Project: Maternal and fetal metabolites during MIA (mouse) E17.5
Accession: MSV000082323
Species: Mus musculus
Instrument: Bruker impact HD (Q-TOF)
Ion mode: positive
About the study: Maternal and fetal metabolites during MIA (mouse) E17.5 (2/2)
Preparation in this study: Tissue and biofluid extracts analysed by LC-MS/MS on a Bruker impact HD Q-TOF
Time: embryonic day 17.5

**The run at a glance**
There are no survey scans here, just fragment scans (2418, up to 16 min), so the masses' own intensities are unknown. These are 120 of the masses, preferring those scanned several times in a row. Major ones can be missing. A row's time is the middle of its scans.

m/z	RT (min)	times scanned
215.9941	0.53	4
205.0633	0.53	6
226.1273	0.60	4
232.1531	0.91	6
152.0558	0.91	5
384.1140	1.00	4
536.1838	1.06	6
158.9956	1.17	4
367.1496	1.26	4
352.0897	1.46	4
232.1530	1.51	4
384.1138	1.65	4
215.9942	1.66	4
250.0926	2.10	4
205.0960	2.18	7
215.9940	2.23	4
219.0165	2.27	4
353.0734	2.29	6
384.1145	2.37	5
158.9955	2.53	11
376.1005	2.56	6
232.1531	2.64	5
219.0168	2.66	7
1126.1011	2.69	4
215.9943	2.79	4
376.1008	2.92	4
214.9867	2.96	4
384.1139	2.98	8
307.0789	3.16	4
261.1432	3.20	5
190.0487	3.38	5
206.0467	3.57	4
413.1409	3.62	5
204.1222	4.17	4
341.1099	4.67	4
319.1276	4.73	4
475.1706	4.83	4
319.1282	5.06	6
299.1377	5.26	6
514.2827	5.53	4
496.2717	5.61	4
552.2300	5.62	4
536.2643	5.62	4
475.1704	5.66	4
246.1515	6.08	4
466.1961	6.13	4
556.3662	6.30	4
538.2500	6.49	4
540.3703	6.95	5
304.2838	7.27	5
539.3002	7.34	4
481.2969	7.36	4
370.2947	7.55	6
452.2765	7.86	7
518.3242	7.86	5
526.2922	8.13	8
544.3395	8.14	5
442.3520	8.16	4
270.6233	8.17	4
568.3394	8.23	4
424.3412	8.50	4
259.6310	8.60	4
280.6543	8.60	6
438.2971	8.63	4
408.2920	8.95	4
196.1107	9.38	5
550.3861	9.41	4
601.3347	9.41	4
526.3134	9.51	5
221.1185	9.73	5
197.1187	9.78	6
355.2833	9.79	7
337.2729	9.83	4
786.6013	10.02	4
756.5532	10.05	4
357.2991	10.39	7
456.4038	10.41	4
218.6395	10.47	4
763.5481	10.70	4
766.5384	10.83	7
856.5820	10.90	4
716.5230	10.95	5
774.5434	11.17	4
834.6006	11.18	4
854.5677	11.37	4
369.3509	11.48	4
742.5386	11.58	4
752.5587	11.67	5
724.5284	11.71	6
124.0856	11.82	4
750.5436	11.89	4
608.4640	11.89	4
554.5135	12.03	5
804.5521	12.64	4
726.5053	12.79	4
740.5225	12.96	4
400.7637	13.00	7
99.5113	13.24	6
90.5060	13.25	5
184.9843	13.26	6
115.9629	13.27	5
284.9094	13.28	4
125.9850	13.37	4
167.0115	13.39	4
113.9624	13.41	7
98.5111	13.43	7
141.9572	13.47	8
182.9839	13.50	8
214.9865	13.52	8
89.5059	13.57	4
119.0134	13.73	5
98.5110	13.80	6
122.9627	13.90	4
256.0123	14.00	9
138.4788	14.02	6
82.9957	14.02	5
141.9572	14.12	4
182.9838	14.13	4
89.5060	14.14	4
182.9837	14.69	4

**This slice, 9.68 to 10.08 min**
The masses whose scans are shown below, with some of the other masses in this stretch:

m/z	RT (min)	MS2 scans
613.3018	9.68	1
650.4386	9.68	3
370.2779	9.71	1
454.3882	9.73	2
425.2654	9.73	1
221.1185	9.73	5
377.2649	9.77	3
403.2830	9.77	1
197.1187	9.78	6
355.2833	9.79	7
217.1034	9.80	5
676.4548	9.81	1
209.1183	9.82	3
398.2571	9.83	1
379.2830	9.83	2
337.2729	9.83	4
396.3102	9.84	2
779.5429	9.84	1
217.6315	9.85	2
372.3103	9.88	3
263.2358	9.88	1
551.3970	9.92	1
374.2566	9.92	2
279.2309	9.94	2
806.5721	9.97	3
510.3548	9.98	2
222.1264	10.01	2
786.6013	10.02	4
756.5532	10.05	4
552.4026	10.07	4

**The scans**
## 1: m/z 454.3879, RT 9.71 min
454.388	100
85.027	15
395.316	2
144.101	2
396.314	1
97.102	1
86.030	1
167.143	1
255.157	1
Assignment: Level 3: CAR 20:1 | C27H51NO4 | [M+H]+.
Peak assignments: m/z 454.388 C27H52NO4+ precursor | m/z 144.101 C7H14NO2+ | m/z 85.027 C4H5O2+

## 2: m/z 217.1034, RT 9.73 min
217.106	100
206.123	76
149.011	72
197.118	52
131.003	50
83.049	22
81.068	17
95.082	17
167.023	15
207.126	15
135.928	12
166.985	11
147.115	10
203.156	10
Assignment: Unknown.

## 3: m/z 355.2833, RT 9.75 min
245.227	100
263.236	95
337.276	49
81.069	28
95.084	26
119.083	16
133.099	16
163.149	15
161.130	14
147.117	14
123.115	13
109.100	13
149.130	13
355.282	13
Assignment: [M+H]+ of MG 18:2, C21H38O4; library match, given at the level the spectrum supports.
Peak assignments: m/z 355.282 C21H39O4+ precursor | m/z 263.236 C18H31O+ (loss of C3H8O3) | m/z 123.115 C9H15+ | m/z 109.100 C8H13+ | m/z 95.084 C7H11+ | m/z 81.069 C6H9+

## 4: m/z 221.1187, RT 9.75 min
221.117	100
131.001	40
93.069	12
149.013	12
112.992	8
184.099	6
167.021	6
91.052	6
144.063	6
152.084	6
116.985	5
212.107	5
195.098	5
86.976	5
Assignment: Not annotated.

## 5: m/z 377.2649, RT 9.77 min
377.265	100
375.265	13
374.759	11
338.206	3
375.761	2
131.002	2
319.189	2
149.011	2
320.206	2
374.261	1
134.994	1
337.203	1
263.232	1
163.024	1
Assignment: Comes out with scan 3, and together they fit one molecule, C21H38O4, as [M+H]+ there and [M+Na]+ here. That would make the ion C21H38NaO4+.

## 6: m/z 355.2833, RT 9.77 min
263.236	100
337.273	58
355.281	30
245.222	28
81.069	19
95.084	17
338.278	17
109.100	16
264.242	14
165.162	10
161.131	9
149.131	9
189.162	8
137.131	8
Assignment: Tentative: MG 18:2 (C21H38O4, [M+H]+).
Peak assignments: m/z 355.281 C21H39O4+ precursor | m/z 337.273 C21H37O3+ (loss of H2O) | m/z 263.236 C18H31O+ (loss of C3H8O3) | m/z 189.162 C14H21+ | m/z 165.162 C12H21+ | m/z 161.131 C12H17+ | m/z 149.131 C11H17+ | m/z 137.131 C10H17+ | m/z 109.100 C8H13+ | m/z 81.069 C6H9+

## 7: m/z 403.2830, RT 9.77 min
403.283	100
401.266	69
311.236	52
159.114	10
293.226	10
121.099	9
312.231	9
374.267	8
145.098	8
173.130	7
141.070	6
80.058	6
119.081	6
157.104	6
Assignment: Best ion formula, uncertain: C25H39O4+.

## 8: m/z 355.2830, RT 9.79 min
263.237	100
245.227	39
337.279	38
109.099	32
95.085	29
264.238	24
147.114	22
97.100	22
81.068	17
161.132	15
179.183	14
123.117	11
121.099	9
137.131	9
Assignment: A weak lead: MG 18:2, C21H38O4, [M+H]+.

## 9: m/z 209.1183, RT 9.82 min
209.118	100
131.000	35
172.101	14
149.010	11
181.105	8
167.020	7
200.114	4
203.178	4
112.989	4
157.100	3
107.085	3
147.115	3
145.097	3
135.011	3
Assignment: Low-mass fragments fit 157.100 C12H13+.

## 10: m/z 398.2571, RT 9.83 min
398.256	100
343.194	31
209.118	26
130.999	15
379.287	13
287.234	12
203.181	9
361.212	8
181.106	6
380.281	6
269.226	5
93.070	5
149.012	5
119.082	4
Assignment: Low-mass fragments fit 93.070 C7H9+.

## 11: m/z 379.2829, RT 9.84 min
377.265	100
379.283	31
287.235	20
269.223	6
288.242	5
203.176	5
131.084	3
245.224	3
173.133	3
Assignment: Ion formula C23H39O4+; adduct and structure open.

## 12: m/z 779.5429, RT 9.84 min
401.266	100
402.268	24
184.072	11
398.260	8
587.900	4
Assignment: A weak lead: MG 20:4, C23H38O4, [2M+Na]+. This ion alone may not settle the call. (p = 0.53)

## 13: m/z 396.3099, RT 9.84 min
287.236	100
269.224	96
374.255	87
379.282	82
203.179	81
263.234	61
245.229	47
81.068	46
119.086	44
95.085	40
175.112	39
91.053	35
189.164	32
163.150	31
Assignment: Comes out with scan 12, and the two masses fit one molecule, C23H38O4, as [2M+Na]+ there and [M+NH4]+ here. So this ion is probably C23H42NO4+.

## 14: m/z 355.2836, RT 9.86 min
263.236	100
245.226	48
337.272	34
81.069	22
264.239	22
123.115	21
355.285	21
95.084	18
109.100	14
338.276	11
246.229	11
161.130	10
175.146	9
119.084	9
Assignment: Lipid MG 18:2 (C21H38O4, [M+H]+), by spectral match. The chain is known only by its carbons and double bonds.
Peak assignments: m/z 355.285 C21H39O4+ precursor | m/z 337.272 C21H37O3+ (loss of H2O) | m/z 263.236 C18H31O+ (loss of C3H8O3) | m/z 245.226 C18H29+ | m/z 175.146 C13H19+ | m/z 123.115 C9H15+ | m/z 119.084 C9H11+ | m/z 109.100 C8H13+ | m/z 95.084 C7H11+ | m/z 81.069 C6H9+

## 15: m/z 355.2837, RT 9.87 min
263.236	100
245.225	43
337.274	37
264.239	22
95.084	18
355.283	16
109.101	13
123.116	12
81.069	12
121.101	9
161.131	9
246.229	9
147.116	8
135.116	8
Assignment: Lipid MG 18:2 (C21H38O4, [M+H]+), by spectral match.
Peak assignments: m/z 355.283 C21H39O4+ precursor | m/z 263.236 C18H31O+ (loss of C3H8O3) | m/z 245.225 C18H29+ | m/z 161.131 C12H17+ | m/z 147.116 C11H15+ | m/z 135.116 C10H15+ | m/z 123.116 C9H15+ | m/z 121.101 C9H13+ | m/z 109.101 C8H13+ | m/z 95.084 C7H11+ | m/z 81.069 C6H9+

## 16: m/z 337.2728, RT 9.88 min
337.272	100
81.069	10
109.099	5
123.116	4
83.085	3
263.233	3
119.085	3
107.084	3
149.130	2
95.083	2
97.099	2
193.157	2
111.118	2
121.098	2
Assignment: Appears at about the same time as scan 3, and together they fit one molecule, C21H38O4, as [M+H]+ there and [M+H-H2O]+ here. The ion is then C21H37O3+.
Peak assignments: m/z 337.272 C21H37O3+ precursor | m/z 193.157 C13H21O+ | m/z 123.116 C9H15+ | m/z 119.085 C9H11+ | m/z 107.084 C8H11+ | m/z 83.085 C6H11+ | m/z 81.069 C6H9+

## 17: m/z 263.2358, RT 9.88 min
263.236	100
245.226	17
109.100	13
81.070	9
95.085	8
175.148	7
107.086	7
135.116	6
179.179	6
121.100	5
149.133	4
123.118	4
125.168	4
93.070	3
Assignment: Ion formula C18H31O+; adduct and structure open. Possibly formed in the source. (p = 1.00).
Peak assignments: m/z 263.236 C18H31O+ precursor | m/z 245.226 C18H29+ (loss of H2O) | m/z 179.179 C13H23+ (loss of C5H8O) | m/z 175.148 C13H19+ (loss of C5H12O) | m/z 135.116 C10H15+ | m/z 121.100 C9H13+ | m/z 109.100 C8H13+ | m/z 107.086 C8H11+ | m/z 95.085 C7H11+ | m/z 93.070 C7H9+ | m/z 81.070 C6H9+

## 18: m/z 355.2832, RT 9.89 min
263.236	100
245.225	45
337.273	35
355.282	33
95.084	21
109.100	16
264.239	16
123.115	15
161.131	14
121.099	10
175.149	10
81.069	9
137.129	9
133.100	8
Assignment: C21H38O4, seen as [M+H]+: MG 18:2.
Peak assignments: m/z 355.282 C21H39O4+ precursor | m/z 337.273 C21H37O3+ (loss of H2O) | m/z 263.236 C18H31O+ (loss of C3H8O3) | m/z 245.225 C18H29+ | m/z 161.131 C12H17+ | m/z 133.100 C10H13+ | m/z 109.100 C8H13+ | m/z 95.084 C7H11+ | m/z 81.069 C6H9+

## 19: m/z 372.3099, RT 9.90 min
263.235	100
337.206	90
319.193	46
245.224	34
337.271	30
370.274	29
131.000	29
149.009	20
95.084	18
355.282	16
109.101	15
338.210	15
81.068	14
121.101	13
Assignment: Likely formula C21H38O4 ([M+NH4]+, ion C21H42NO4+).

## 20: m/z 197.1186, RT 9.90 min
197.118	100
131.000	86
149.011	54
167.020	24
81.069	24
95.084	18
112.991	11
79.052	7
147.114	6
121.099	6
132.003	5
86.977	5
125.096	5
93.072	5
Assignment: Low-mass fragments fit 125.096 C8H13O+.

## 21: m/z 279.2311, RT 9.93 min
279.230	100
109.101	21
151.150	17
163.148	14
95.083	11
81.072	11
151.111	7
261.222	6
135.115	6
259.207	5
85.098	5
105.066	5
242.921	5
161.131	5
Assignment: Ion formula C18H31O2+; adduct and structure open.

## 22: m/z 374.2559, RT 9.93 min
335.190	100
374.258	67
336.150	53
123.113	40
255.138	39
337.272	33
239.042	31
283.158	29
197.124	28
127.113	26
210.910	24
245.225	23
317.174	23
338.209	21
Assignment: No annotation.

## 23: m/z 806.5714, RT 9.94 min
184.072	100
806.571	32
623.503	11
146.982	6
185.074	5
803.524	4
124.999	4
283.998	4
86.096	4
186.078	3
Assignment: Likely formula C46H80NO8P ([M+H]+, ion C46H81NO8P+). (p = 0.80).
Peak assignments: m/z 806.571 C46H81NO8P+ precursor | m/z 184.072 C5H15NO4P+ | m/z 124.999 C2H6O4P+

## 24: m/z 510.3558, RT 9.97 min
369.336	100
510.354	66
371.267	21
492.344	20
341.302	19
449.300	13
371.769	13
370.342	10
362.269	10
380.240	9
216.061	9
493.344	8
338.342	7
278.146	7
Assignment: LPE 20:0, C25H52NO7P, [M+H]+; lysophosphatidylethanolamine by its class-specific fragments. Branching and the place of the chain on the backbone are not determined.
Peak assignments: m/z 510.354 C25H53NO7P+ precursor | m/z 492.344 C25H51NO6P+ (loss of H2O) | m/z 449.300 C23H46O6P+ (loss of C2H7NO) | m/z 369.336 C23H45O3+ | m/z 341.302 C21H41O3+ | m/z 216.061 C5H15NO6P+

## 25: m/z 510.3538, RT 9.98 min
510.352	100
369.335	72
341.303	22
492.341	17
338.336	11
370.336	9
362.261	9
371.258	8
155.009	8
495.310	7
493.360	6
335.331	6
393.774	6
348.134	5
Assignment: Fragments are those of a lysophosphatidylethanolamine. Mass fits LPE 20:0, C25H52NO7P, as [M+H]+.
Peak assignments: m/z 510.352 C25H53NO7P+ precursor | m/z 492.341 C25H51NO6P+ (loss of H2O) | m/z 369.335 C23H45O3+ | m/z 341.303 C21H41O3+ | m/z 155.009 C3H8O5P+

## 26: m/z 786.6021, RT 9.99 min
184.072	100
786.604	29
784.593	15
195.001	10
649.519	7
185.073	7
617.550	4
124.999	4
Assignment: phosphatidylcholine; PC 36:2; C44H84NO8P; [M+H]+.
Peak assignments: m/z 786.604 C44H85NO8P+ precursor | m/z 649.519 C43H69O4+ | m/z 184.072 C5H15NO4P+ | m/z 124.999 C2H6O4P+

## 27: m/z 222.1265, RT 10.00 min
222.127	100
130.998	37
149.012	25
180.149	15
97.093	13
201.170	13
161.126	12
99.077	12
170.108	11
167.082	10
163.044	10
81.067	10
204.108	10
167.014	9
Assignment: Unassigned.

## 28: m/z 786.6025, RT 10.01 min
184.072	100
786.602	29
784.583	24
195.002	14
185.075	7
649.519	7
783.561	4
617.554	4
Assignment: PC 36:2, C44H84NO8P, [M+H]+; phosphatidylcholine by its class-specific fragments.
Peak assignments: m/z 786.602 C44H85NO8P+ precursor | m/z 649.519 C43H69O4+ | m/z 184.072 C5H15NO4P+

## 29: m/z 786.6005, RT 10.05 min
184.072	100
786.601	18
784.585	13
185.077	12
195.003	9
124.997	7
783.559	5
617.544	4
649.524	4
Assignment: phosphatidylcholine; PC 36:2; C44H84NO8P; [M+H]+.
Peak assignments: m/z 786.601 C44H85NO8P+ precursor | m/z 195.003 C5H8O6P+ | m/z 184.072 C5H15NO4P+

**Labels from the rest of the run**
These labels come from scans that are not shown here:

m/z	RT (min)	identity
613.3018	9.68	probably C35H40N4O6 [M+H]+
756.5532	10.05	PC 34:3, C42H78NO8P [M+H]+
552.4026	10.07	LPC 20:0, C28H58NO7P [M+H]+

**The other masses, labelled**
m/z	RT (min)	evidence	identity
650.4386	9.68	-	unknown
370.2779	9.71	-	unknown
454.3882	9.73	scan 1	CAR 20:1, C27H51NO4 [M+H]+
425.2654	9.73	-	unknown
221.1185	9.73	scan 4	unknown
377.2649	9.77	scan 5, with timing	probably [M+Na]+ of the molecule that gives 355.2833 (putatively MG 18:2)
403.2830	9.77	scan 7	tentatively C25H39O4+
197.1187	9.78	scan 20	unknown
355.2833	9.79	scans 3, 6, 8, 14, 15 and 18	putatively MG 18:2, C21H38O4 [M+H]+
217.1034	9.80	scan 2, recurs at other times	unknown (perhaps background, or a peak's tail)
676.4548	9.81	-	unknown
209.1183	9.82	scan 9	unknown
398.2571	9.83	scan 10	unknown
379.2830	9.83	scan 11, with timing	probably [M+H]+ of the molecule that gives 779.5429 (tentatively MG 20:4)
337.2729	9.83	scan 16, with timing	probably [M+H-H2O]+ of the molecule that gives 355.2833 (putatively MG 18:2)
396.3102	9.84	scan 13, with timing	probably [M+NH4]+ of the molecule that gives 779.5429 (tentatively MG 20:4)
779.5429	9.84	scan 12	tentatively MG 20:4, C23H38O4 [2M+Na]+
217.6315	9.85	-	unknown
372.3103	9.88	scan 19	probably C21H38O4 [M+NH4]+
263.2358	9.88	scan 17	C18H31O+
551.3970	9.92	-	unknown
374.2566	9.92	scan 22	unknown
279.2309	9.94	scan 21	probably C18H31O2+
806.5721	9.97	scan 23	probably C46H80NO8P [M+H]+
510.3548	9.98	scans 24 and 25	LPE 20:0, C25H52NO7P [M+H]+
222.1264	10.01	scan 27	unknown
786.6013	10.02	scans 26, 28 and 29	PC 36:2, C44H84NO8P [M+H]+

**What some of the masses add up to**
- At 9.79 min, 3 masses probably come from one molecule, putatively MG 18:2 (C21H38O4): 355.2833 [M+H]+, 377.2649 [M+Na]+ and 337.2729 [M+H-H2O]+.
- At 9.84 min, 3 masses probably come from one molecule, tentatively MG 20:4 (C23H38O4): 779.5429 [2M+Na]+, 379.2830 [M+H]+ and 396.3102 [M+NH4]+.